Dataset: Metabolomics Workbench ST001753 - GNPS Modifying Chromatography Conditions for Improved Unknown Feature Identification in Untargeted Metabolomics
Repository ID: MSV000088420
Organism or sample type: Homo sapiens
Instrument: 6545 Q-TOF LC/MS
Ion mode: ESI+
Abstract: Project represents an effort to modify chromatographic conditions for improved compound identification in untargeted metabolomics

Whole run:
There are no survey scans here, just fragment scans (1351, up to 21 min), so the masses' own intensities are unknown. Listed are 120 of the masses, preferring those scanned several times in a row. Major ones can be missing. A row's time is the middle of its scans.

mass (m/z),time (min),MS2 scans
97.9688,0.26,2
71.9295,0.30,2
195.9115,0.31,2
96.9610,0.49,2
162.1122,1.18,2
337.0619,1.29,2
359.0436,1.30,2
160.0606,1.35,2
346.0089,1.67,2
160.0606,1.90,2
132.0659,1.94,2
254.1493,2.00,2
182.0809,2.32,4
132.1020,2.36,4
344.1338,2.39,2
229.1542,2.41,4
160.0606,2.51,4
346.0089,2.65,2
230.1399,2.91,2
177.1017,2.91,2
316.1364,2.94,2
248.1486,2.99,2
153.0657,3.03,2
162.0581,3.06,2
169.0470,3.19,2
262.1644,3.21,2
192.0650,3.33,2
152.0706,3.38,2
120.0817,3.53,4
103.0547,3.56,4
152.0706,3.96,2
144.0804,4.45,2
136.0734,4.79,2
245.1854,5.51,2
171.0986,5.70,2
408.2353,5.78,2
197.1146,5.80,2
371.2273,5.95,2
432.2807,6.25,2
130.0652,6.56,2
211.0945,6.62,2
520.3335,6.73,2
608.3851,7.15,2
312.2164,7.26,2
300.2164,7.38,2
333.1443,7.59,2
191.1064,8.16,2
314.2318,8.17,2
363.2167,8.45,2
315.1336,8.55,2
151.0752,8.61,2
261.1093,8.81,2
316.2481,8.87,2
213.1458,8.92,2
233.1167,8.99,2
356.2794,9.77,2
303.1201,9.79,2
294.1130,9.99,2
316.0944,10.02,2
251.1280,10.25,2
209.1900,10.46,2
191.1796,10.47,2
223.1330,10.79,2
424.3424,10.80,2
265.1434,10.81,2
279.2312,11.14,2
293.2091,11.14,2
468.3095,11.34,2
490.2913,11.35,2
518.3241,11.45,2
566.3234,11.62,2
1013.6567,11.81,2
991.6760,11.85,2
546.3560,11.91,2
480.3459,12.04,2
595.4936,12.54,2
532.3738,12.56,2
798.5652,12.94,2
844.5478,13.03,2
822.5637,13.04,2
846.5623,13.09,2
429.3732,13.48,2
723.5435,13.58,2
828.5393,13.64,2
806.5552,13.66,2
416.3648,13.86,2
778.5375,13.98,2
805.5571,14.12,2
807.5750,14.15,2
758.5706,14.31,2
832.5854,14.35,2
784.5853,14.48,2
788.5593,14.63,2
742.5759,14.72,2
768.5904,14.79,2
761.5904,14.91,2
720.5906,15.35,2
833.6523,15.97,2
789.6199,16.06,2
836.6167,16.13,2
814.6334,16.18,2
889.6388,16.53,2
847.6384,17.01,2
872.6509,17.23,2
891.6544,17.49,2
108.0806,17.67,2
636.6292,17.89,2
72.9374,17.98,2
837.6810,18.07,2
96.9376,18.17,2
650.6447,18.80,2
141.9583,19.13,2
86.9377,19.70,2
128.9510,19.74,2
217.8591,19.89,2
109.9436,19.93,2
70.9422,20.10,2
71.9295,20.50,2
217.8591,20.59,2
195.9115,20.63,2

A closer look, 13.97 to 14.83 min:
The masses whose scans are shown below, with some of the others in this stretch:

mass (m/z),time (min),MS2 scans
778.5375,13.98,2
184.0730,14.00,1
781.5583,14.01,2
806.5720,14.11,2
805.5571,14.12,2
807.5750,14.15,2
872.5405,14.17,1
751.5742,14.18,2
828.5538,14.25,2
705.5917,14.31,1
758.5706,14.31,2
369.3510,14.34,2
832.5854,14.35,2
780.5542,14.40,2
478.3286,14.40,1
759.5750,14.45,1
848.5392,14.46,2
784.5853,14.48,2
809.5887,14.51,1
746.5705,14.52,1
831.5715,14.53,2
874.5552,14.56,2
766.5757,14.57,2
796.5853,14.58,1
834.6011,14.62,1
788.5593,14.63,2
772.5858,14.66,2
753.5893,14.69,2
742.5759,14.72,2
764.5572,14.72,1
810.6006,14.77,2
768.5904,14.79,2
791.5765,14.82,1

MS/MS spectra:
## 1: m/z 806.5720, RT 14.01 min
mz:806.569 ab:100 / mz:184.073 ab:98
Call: Lipid PC 38:6 (C46H80NO8P, [M+H]+); chains and positions are not fixed.
Annotated peaks: 184.073: C5H15NO4P+; 806.569: C46H81NO8P+ precursor

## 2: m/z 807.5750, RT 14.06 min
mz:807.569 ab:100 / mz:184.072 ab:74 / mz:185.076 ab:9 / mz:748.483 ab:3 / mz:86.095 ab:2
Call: Best ion formula, uncertain: C44H82NNaO8P+. Class: Glycerophospholipids. What was isolated is the M+1 isotope of that ion.

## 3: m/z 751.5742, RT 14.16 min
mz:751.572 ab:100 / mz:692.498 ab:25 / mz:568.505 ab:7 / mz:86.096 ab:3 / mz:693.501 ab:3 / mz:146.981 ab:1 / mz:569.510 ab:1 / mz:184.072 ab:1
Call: Lipid SM 36:2;O2 (C41H81N2O6P, [M+Na]+); chains and positions are not fixed.
Annotated peaks: 86.096: C5H12N+; 692.498: C38H72NNaO6P+ (loss of C3H9N); 751.572: C41H81N2NaO6P+ precursor

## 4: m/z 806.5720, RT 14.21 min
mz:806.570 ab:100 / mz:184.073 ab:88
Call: Lipid PC 38:6 (C46H80NO8P, [M+H]+); chains and positions are not fixed.
Annotated peaks: 184.073: C5H15NO4P+; 806.570: C46H81NO8P+ precursor

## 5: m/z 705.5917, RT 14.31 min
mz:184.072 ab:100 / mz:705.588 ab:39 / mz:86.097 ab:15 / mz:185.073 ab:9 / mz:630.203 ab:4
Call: Lipid: SM 34:0;O2 (C39H81N2O6P, [M+H]+).
Annotated peaks: 86.097: C5H12N+; 184.072: C5H15NO4P+; 705.588: C39H82N2O6P+ precursor

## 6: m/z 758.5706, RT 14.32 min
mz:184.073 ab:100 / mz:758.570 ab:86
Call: Lipid PC 34:2 (C42H80NO8P, [M+H]+); chains and positions are not fixed.
Annotated peaks: 184.073: C5H15NO4P+; 758.570: C42H81NO8P+ precursor

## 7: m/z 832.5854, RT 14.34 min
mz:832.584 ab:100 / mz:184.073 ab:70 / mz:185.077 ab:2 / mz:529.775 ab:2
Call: Fragments are those of a phosphatidylcholine. Mass fits PC 40:7, C48H82NO8P, as [M+H]+.
Annotated peaks: 184.073: C5H15NO4P+; 832.584: C48H83NO8P+ precursor

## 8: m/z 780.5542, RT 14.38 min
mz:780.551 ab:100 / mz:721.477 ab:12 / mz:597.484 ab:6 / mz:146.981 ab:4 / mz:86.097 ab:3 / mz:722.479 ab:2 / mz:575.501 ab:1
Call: Ion C42H80NNaO8P+, likely [M+Na]+ of C42H80NO8P; structure open. Class: Glycerophospholipids.
Annotated peaks: 86.097: C5H12N+; 146.981: C2H5NaO4P+; 721.477: C39H71NaO8P+ (loss of C3H9N); 780.551: C42H80NNaO8P+ precursor

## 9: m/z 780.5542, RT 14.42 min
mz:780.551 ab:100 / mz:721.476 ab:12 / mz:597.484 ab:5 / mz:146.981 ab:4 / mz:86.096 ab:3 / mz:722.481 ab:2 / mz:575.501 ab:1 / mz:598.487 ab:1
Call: Ion formula C42H80NNaO8P+; adduct and structure open. Class: Glycerophospholipids.
Annotated peaks: 86.096: C5H12N+; 146.981: C2H5NaO4P+; 721.476: C39H71NaO8P+ (loss of C3H9N); 780.551: C42H80NNaO8P+ precursor

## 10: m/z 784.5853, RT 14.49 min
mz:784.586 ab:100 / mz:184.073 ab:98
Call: Ion C44H83NO8P+, likely [M+H]+ of C44H82NO8P; structure open. Class: Glycerophospholipids.
Annotated peaks: 184.073: C5H15NO4P+; 784.586: C44H83NO8P+ precursor

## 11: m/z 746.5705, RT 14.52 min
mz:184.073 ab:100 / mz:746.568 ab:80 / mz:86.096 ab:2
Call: Lipid PC 33:1 (C41H80NO8P, [M+H]+); chains and positions are not fixed.
Annotated peaks: 184.073: C5H15NO4P+; 746.568: C41H81NO8P+ precursor

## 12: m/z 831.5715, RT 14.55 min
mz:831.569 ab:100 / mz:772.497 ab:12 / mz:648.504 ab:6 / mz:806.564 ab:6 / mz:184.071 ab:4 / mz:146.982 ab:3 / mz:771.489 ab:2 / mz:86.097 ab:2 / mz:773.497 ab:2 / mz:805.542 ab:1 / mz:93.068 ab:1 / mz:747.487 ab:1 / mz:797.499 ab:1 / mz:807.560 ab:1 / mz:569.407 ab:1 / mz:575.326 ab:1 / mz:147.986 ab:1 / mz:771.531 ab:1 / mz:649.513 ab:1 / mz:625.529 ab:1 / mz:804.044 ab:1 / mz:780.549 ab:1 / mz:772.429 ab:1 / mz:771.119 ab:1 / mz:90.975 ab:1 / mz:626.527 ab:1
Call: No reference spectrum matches. No formula scored well. Losses from the precursor: C3H9N to 772.497. Low-mass fragments fit 86.097 C5H12N+.

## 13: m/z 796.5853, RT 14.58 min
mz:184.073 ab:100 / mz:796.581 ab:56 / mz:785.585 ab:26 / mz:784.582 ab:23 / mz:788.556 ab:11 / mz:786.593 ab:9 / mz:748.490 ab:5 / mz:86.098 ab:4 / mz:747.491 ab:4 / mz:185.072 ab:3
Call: Ion formula C45H83NO8P+; adduct and structure open. Class: Glycerophospholipids. A better scan would help confirm this.
Annotated peaks: 184.073: C5H15NO4P+; 796.581: C45H83NO8P+ precursor

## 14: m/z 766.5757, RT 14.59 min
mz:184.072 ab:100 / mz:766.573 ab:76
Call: Ion formula C44H81NO7P+; adduct and structure open. Class: Glycerophospholipids.
Annotated peaks: 184.072: C5H15NO4P+; 766.573: C44H81NO7P+ precursor

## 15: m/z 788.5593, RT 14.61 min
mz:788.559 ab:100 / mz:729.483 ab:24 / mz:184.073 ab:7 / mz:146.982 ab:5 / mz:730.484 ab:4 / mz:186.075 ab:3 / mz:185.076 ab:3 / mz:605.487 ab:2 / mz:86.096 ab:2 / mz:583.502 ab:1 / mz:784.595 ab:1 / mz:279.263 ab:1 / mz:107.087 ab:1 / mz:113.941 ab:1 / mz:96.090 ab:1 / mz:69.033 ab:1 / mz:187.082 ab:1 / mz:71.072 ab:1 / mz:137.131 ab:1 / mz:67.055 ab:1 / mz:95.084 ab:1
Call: Probably PC O-36:5, C44H80NO7P, as [M+Na]+.
Annotated peaks: 86.096: C5H12N+; 146.982: C2H5NaO4P+; 186.075: C8H12NO4+; 583.502: C37H68NaO3+; 729.483: C41H71NaO7P+ (loss of C3H9N); 788.559: C44H80NNaO7P+ precursor

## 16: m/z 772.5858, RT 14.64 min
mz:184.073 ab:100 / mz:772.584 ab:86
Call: Ion C43H83NO8P+, likely [M+H]+ of C43H82NO8P; structure open. Class: Glycerophospholipids.
Annotated peaks: 184.073: C5H15NO4P+; 772.584: C43H83NO8P+ precursor

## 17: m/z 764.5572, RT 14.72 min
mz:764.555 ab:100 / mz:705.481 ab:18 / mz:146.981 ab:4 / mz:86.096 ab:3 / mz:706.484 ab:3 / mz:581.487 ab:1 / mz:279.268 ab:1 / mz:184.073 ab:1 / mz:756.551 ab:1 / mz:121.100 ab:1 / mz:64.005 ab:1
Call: Best ion formula, uncertain: C42H80NNaO7P+. Class: Glycerophospholipids.
Annotated peaks: 86.096: C5H12N+; 146.981: C2H5NaO4P+; 279.268: C19H35O+; 705.481: C39H71NaO7P+ (loss of C3H9N); 764.555: C42H80NNaO7P+ precursor

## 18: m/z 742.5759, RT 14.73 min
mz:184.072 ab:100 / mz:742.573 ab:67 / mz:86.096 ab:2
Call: Ion C42H81NO7P+, likely [M+H]+ of C42H80NO7P; structure open. Class: Glycerophospholipids.
Annotated peaks: 184.072: C5H15NO4P+; 742.573: C42H81NO7P+ precursor

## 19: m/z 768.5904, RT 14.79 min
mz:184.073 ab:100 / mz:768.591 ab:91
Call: Ion C44H83NO7P+, likely [M+H]+ of C44H82NO7P; structure open. Class: Glycerophospholipids.
Annotated peaks: 184.073: C5H15NO4P+; 768.591: C44H83NO7P+ precursor

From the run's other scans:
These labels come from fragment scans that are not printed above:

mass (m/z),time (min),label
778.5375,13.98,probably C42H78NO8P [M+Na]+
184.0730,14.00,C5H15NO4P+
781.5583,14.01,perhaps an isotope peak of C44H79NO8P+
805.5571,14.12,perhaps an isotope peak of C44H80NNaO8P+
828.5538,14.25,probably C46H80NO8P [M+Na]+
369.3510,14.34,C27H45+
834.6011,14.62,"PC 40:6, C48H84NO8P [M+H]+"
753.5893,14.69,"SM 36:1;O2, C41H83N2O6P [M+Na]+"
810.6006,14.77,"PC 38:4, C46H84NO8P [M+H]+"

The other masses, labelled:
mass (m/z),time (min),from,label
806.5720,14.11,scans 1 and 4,"PC 38:6, C46H80NO8P [M+H]+"
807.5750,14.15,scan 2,perhaps an isotope peak of C44H82NNaO8P+
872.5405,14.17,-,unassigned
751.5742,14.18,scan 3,"SM 36:2;O2, C41H81N2O6P [M+Na]+"
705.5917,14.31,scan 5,"SM 34:0;O2, C39H81N2O6P [M+H]+"
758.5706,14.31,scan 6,"PC 34:2, C42H80NO8P [M+H]+"
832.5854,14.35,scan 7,"PC 40:7, C48H82NO8P [M+H]+"
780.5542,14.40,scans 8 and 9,probably C42H80NO8P [M+Na]+
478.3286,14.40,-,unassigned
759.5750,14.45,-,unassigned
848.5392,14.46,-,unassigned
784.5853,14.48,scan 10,probably C44H82NO8P [M+H]+
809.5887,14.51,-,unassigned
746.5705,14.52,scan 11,"PC 33:1, C41H80NO8P [M+H]+"
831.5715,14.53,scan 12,unassigned
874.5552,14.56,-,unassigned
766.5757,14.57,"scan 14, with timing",probably [M+H]+ of the molecule that gives 788.5593 (likely PC O-36:5)
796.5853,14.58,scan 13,probably C45H83NO8P+
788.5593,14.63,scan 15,"likely PC O-36:5, C44H80NO7P [M+Na]+"
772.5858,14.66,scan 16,probably C43H82NO8P [M+H]+
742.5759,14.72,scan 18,probably C42H80NO7P [M+H]+
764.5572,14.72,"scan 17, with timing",probably [M+Na]+ of the molecule that gives 742.5759 (C42H80NO7P)
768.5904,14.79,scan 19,probably C44H82NO7P [M+H]+
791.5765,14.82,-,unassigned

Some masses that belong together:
- At 14.63 min, 2 masses probably come from one molecule, likely PC O-36:5 (C44H80NO7P): 788.5593 [M+Na]+ and 766.5757 [M+H]+.
- At 14.72 min, 2 masses probably come from one molecule, C42H80NO7P: 742.5759 [M+H]+ and 764.5572 [M+Na]+.